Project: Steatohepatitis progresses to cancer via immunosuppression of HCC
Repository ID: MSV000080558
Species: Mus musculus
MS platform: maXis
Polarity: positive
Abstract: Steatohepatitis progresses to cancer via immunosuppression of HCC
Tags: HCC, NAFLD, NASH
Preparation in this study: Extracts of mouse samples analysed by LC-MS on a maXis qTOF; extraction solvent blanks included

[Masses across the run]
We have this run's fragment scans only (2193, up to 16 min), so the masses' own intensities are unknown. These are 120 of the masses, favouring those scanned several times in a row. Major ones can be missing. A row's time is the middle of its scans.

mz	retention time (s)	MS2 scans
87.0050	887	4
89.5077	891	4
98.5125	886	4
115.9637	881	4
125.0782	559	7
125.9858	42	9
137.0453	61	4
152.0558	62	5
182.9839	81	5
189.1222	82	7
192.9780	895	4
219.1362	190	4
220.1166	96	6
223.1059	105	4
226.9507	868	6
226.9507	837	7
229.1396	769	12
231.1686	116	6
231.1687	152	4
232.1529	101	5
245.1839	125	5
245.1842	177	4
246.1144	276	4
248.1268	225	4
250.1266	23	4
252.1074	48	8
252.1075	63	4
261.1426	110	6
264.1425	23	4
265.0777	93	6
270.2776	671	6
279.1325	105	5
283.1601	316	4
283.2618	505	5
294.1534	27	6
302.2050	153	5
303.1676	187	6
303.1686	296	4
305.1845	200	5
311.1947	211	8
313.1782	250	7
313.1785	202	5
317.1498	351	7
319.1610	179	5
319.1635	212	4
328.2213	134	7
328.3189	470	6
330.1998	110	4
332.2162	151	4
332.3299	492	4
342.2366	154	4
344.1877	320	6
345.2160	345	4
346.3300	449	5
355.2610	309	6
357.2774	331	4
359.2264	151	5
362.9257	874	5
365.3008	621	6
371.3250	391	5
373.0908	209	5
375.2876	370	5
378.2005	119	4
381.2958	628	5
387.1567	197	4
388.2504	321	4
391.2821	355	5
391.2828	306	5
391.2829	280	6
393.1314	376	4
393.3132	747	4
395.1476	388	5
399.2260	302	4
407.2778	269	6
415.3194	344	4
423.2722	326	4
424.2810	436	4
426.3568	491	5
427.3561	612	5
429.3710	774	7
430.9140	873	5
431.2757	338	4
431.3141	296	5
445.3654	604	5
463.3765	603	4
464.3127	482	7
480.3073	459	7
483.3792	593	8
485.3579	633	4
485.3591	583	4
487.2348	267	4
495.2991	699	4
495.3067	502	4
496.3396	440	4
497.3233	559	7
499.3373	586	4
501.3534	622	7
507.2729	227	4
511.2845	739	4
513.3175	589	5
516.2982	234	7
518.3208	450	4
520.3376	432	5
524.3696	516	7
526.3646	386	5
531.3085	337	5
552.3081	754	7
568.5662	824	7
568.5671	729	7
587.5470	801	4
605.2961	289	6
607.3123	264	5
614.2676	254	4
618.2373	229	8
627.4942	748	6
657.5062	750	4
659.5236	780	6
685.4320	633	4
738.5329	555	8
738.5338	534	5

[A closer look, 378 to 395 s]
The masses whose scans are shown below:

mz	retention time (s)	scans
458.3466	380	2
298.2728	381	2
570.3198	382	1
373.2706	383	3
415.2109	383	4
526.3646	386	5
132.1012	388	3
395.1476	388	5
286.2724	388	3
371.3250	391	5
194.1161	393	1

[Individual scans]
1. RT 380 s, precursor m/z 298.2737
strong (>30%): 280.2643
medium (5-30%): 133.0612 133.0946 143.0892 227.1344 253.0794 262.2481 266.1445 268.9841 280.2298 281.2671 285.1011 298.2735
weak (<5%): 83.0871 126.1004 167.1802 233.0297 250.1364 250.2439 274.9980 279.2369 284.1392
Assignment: Likely formula C18H35NO2 ([M+H]+, ion C18H36NO2+). (p = 0.79).
Peak formulas, by exact mass: 280.2643 C18H34NO+ loss of H2O | 298.2735 C18H36NO2+ precursor
Chance of each structure for C18H35NO2 [M+H]+: 0.21 Cassine, CC(=O)CCCCCCCCCCC1CCC(O)C(C)N1 | 0.05 3-dehydrosphingosine, CCCCCCCCCCCCCC=CC(=O)C(N)CO | 0.74 none of these

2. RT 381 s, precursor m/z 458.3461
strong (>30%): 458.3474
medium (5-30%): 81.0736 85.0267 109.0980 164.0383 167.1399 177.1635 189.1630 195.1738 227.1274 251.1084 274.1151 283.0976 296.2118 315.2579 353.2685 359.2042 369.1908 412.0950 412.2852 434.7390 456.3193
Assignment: Ion formula probably C25H48NO6+. A better scan would help confirm this.

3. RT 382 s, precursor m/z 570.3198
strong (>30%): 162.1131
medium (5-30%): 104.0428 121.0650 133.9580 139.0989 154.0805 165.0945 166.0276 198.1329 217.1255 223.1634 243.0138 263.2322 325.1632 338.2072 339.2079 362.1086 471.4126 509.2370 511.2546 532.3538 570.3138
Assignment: Fragments with one fitting formula: 121.0650 C8H9O+.

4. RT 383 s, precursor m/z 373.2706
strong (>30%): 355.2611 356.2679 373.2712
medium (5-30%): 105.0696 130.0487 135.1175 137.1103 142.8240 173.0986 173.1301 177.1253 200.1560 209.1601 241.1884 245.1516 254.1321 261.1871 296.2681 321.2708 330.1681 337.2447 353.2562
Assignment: Ion formula probably C24H37O3+.

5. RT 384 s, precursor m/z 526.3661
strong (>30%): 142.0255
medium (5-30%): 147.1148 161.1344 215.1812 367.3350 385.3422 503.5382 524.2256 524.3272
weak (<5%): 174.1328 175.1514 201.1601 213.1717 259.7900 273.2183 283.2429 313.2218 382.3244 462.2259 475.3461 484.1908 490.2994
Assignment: Ion formula probably C29H53NO5P+. A better scan would help confirm this. (p = 0.68).
Peak formulas, by exact mass: 142.0255 C2H9NO4P+ | 147.1148 C11H15+ | 273.2183 C19H29O+ | 283.2429 C21H31+ | 367.3350 C27H43+ | 385.3422 C27H45O+
Chance of each structure for C29H49O5P [M+NH4]+: 0.13 COP(=O)(O)C(=O)OC1CCC2(C)C(=CCC3C2CCC2(C)C(C(C)CCCC(C)C)CCC32)C1 | 0.87 none of these

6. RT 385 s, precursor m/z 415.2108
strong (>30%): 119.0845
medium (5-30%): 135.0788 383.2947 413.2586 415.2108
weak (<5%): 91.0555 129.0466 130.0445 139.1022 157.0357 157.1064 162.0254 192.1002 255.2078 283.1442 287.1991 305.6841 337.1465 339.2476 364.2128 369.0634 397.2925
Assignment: Tentatively Dimethyldibenzylidene sorbitol, Cc1ccc(C2OC3COC(c4ccc(C)c(C)c4)OC3C(C(O)CO)O2)cc1C or a related isomer (C24H30O6, [M+H]+). (p = 0.58).
Peak formulas, by exact mass: 119.0845 C9H11+ | 135.0788 C9H11O+ | 415.2108 C24H31O6+ precursor
Chance of each structure: 0.22 Dimethyldibenzylidene sorbitol, Cc1ccc(C2OC3COC(c4ccc(C)c(C)c4)OC3C(C(O)CO)O2)cc1C as [M+H]+ | 0.16 CCc1ccc(C2OC3COC(c4ccc(CC)cc4)OC3C(C(O)CO)O2)cc1 as [M+H]+ | 0.05 Schizandrin, COc1cc2c(c(OC)c1OC)-c1c(cc(OC)c(OC)c1OC)CC(C)(O)C(C)C2 as [M+H-H2O]+ | 0.04 Cc1cccc(C2OC3COC(c4cccc(C)c4C)OC3C(C(O)CO)O2)c1C as [M+H]+ | 0.53 none of these

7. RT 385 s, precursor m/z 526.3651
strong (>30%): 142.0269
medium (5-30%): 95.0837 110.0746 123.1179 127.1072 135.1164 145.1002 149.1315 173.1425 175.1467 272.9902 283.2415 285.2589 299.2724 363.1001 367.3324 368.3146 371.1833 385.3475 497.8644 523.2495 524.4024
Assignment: Ion formula probably C29H53NO5P+. A better scan would help confirm this. (p = 0.69).
Peak formulas, by exact mass: 95.0837 C7H11+ | 135.1164 C10H15+ | 145.1002 C11H13+ | 149.1315 C11H17+ | 175.1467 C13H19+ | 283.2415 C21H31+ | 299.2724 C22H35+ | 367.3324 C27H43+ | 385.3475 C27H45O+
Chance of each structure for C29H49O5P [M+NH4]+: 0.13 COP(=O)(O)C(=O)OC1CCC2(C)C(=CCC3C2CCC2(C)C(C(C)CCCC(C)C)CCC32)C1 | 0.87 none of these

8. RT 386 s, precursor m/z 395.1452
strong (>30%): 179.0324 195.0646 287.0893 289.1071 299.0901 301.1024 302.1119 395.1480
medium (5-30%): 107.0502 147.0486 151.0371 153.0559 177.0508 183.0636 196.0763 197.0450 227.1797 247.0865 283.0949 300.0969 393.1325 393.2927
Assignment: Composition C23H23O6+; not identified further. (p = 1.00).
Peak formulas, by exact mass: 151.0371 C8H7O3+ | 179.0324 C9H7O4+ | 183.0636 C9H11O4+ | 195.0646 C10H11O4+ | 197.0450 C9H9O5+ | 283.0949 C17H15O4+ | 287.0893 C16H15O5+ | 289.1071 C16H17O5+ | 299.0901 C17H15O5+ loss of C6H8O | 395.1480 C23H23O6+ precursor

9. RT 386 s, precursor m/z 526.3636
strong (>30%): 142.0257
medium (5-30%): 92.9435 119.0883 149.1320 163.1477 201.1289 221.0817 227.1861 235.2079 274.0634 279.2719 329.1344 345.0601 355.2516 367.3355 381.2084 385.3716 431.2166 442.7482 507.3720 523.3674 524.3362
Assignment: Ion formula probably C29H53NO5P+. A better scan would help confirm this. (p = 0.69).
Peak formulas, by exact mass: 142.0257 C2H9NO4P+ | 149.1320 C11H17+ | 163.1477 C12H19+ | 367.3355 C27H43+
Chance of each structure for C29H49O5P [M+NH4]+: 0.13 COP(=O)(O)C(=O)OC1CCC2(C)C(=CCC3C2CCC2(C)C(C(C)CCCC(C)C)CCC32)C1 | 0.87 none of these

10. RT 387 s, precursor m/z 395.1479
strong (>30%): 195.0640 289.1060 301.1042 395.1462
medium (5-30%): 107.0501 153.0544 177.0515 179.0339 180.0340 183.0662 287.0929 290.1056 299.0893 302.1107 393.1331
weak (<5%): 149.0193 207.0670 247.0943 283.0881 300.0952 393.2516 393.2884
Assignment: Tentatively COc1cc(O)c(Cc2ccccc2O)c(O)c1C(=O)CCc1ccc(O)cc1 or a related isomer (C23H22O6, [M+H]+). (p = 0.52). Class: Diarylheptanoids.
Peak formulas, by exact mass: 153.0544 C8H9O3+ | 179.0339 C9H7O4+ | 195.0640 C10H11O4+ | 289.1060 C16H17O5+ | 299.0893 C17H15O5+ loss of C6H8O | 301.1042 C17H17O5+ loss of C6H6O | 395.1462 C23H23O6+ precursor
Chance of each structure for C23H22O6 [M+H]+: 0.40 COc1cc(O)c(Cc2ccccc2O)c(O)c1C(=O)CCc1ccc(O)cc1 | 0.03 COc1c(Cc2ccccc2O)c(O)cc(O)c1C(=O)CCc1ccc(O)cc1 (in silico) | 0.57 none of these

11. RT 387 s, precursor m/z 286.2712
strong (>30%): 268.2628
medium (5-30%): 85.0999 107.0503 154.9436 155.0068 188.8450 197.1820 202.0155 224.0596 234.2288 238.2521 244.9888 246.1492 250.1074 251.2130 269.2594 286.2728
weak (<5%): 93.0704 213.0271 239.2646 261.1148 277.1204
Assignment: Likely formula C17H35NO2 ([M+H]+, ion C17H36NO2+). A better scan would help confirm this. (p = 0.81).
Peak formulas, by exact mass: 85.0999 C6H13+ | 93.0704 C7H9+ | 238.2521 C16H32N+ loss of CH4O2 | 268.2628 C17H34NO+ loss of H2O | 286.2728 C17H36NO2+ precursor

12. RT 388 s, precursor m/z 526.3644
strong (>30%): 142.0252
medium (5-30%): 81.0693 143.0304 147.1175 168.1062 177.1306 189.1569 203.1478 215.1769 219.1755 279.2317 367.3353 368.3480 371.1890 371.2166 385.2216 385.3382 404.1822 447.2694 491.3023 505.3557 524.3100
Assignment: Ion formula probably C29H53NO5P+. A better scan would help confirm this. (p = 0.69).
Peak formulas, by exact mass: 81.0693 C6H9+ | 142.0252 C2H9NO4P+ | 147.1175 C11H15+ | 215.1769 C16H23+ | 279.2317 C18H31O2+ | 367.3353 C27H43+ | 368.3480 C23H46NO2+
Chance of each structure for C29H49O5P [M+NH4]+: 0.13 COP(=O)(O)C(=O)OC1CCC2(C)C(=CCC3C2CCC2(C)C(C(C)CCCC(C)C)CCC32)C1 | 0.87 none of these

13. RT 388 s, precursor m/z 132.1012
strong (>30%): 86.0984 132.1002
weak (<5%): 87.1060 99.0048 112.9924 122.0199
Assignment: Composition C6H14NO2+; not identified further.

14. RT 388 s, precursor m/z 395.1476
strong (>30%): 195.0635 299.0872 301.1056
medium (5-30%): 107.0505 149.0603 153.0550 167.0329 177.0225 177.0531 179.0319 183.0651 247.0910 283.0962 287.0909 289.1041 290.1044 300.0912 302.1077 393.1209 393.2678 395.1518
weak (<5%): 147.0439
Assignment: Tentatively COc1cc(O)c(Cc2ccccc2O)c(O)c1C(=O)CCc1ccc(O)cc1 or a related isomer (C23H22O6, [M+H]+). (p = 0.52). Class: Diarylheptanoids.
Peak formulas, by exact mass: 147.0439 C9H7O2+ | 149.0603 C9H9O2+ | 153.0550 C8H9O3+ | 167.0329 C8H7O4+ | 177.0531 C10H9O3+ | 179.0319 C9H7O4+ | 183.0651 C9H11O4+ | 195.0635 C10H11O4+ | 283.0962 C17H15O4+ | 287.0909 C16H15O5+ | 289.1041 C16H17O5+ | 301.1056 C17H17O5+ loss of C6H6O | 395.1518 C23H23O6+ precursor
Chance of each structure for C23H22O6 [M+H]+: 0.40 COc1cc(O)c(Cc2ccccc2O)c(O)c1C(=O)CCc1ccc(O)cc1 | 0.03 COc1c(Cc2ccccc2O)c(O)cc(O)c1C(=O)CCc1ccc(O)cc1 (in silico) | 0.57 none of these

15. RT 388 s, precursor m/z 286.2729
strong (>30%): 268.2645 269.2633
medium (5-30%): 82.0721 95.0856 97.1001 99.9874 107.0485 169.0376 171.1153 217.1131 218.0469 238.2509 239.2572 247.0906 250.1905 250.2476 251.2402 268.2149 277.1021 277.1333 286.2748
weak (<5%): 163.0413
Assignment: Likely formula C17H35NO2 ([M+H]+, ion C17H36NO2+). A better scan would help confirm this. (p = 0.79).
Peak formulas, by exact mass: 95.0856 C7H11+ | 97.1001 C7H13+ | 238.2509 C16H32N+ loss of CH4O2 | 268.2645 C17H34NO+ loss of H2O | 286.2748 C17H36NO2+ precursor

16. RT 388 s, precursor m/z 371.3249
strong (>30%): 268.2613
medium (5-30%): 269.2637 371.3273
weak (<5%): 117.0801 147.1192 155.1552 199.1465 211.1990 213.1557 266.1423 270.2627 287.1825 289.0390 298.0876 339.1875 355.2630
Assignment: Composition C21H43N2O3+; not identified further. A better scan would help confirm this. (p = 0.93).
Peak formulas, by exact mass: 268.2613 C17H34NO+ | 371.3273 C21H43N2O3+ precursor

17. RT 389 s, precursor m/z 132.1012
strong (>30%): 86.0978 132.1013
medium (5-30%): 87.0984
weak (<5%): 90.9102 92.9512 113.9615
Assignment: Ion formula probably C6H14NO2+. A better scan would help confirm this.

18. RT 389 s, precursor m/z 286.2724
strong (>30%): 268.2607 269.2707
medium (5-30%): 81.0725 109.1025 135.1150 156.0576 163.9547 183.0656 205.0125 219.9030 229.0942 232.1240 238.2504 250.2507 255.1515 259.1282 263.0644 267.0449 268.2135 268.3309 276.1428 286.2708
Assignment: Likely formula C17H35NO2 ([M+H]+, ion C17H36NO2+). (p = 0.90).
Peak formulas, by exact mass: 135.1150 C10H15+ | 238.2504 C16H32N+ loss of CH4O2 | 250.2507 C17H32N+ loss of 2 H2O | 268.2607 C17H34NO+ loss of H2O | 286.2708 C17H36NO2+ precursor

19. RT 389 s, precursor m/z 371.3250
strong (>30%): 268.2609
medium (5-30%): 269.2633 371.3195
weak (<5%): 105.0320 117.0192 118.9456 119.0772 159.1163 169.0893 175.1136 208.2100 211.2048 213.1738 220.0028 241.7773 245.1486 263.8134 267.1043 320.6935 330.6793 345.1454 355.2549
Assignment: Composition C21H43N2O3+; not identified further. A better scan would help confirm this. (p = 0.93).
Peak formulas, by exact mass: 268.2609 C17H34NO+

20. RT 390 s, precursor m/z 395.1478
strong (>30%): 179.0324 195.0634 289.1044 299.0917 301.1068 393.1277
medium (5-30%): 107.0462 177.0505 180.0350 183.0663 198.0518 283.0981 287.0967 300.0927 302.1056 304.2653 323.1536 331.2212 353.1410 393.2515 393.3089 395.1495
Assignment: Likely formula C23H22O6 ([M+H]+, ion C23H23O6+). A better scan would help confirm this. (p = 0.76).
Peak formulas, by exact mass: 179.0324 C9H7O4+ | 195.0634 C10H11O4+ | 289.1044 C16H17O5+ | 299.0917 C17H15O5+ loss of C6H8O | 301.1068 C17H17O5+ loss of C6H6O | 395.1495 C23H23O6+ precursor
Chance of each structure for C23H22O6 [M+H]+: 0.16 COc1cc(O)c(Cc2ccccc2O)c(O)c1C(=O)CCc1ccc(O)cc1 | 0.84 none of these

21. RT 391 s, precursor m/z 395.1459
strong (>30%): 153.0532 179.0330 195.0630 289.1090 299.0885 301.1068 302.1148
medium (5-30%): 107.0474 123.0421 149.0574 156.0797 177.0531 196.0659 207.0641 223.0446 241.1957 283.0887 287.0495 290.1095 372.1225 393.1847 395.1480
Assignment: Likely formula C23H22O6 ([M+H]+, ion C23H23O6+). A better scan would help confirm this. (p = 0.75).
Peak formulas, by exact mass: 107.0474 C7H7O+ | 123.0421 C7H7O2+ | 153.0532 C8H9O3+ | 177.0531 C10H9O3+ | 179.0330 C9H7O4+ | 195.0630 C10H11O4+ | 207.0641 C11H11O4+ | 299.0885 C17H15O5+ loss of C6H8O | 301.1068 C17H17O5+ loss of C6H6O | 395.1480 C23H23O6+ precursor
Chance of each structure for C23H22O6 [M+H]+: 0.16 COc1cc(O)c(Cc2ccccc2O)c(O)c1C(=O)CCc1ccc(O)cc1 | 0.84 none of these

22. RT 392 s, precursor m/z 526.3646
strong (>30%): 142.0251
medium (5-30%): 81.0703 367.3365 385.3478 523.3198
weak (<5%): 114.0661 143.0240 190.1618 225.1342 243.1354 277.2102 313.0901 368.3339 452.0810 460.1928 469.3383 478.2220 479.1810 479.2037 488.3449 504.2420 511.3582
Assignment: Ion formula probably C29H53NO5P+. A better scan would help confirm this. (p = 0.69).
Peak formulas, by exact mass: 81.0703 C6H9+ | 142.0251 C2H9NO4P+ | 367.3365 C27H43+ | 385.3478 C27H45O+
Chance of each structure for C29H49O5P [M+NH4]+: 0.13 COP(=O)(O)C(=O)OC1CCC2(C)C(=CCC3C2CCC2(C)C(C(C)CCCC(C)C)CCC32)C1 | 0.87 none of these

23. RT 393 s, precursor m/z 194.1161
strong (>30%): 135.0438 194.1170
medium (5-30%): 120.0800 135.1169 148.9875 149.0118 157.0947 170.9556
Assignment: Likely formula C11H15NO2 ([M+H]+, ion C11H16NO2+). (p = 0.74).
Peak formulas, by exact mass: 120.0800 C8H10N+ loss of C3H6O2 | 135.0438 C8H7O2+ loss of C3H9N | 135.1169 C10H15+ loss of CHNO2 | 194.1170 C11H16NO2+ precursor

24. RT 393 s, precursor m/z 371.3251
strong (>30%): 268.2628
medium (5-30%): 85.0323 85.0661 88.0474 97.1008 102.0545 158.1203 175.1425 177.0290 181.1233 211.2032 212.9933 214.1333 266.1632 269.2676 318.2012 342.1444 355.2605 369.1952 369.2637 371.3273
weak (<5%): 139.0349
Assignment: Ion formula probably C21H43N2O3+. (p = 0.58).
Peak formulas, by exact mass: 97.1008 C7H13+ | 102.0545 C4H8NO2+ | 175.1425 C8H19N2O2+ | 211.2032 C14H27O+ | 268.2628 C17H34NO+ | 371.3273 C21H43N2O3+ precursor

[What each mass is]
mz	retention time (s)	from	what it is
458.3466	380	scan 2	tentatively C25H48NO6+
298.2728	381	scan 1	probably C18H35NO2 [M+H]+
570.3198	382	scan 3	unlabelled
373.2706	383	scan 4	tentatively C24H37O3+
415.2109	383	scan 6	tentatively Dimethyldibenzylidene sorbitol or an isomer, C24H30O6 [M+H]+
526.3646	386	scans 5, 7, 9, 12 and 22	tentatively C29H53NO5P+
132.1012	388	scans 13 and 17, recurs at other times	probably C6H14NO2+ (perhaps background, or a peak's tail)
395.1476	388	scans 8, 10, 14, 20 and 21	tentatively COc1cc(O)c(Cc2ccccc2O)c(O)c1C(=O)CCc1ccc(O)cc1 or an isomer, C23H22O6 [M+H]+
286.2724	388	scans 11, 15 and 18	probably C17H35NO2 [M+H]+
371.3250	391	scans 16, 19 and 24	probably C21H43N2O3+
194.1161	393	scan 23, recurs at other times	probably C11H15NO2 [M+H]+ (perhaps background, or a peak's tail)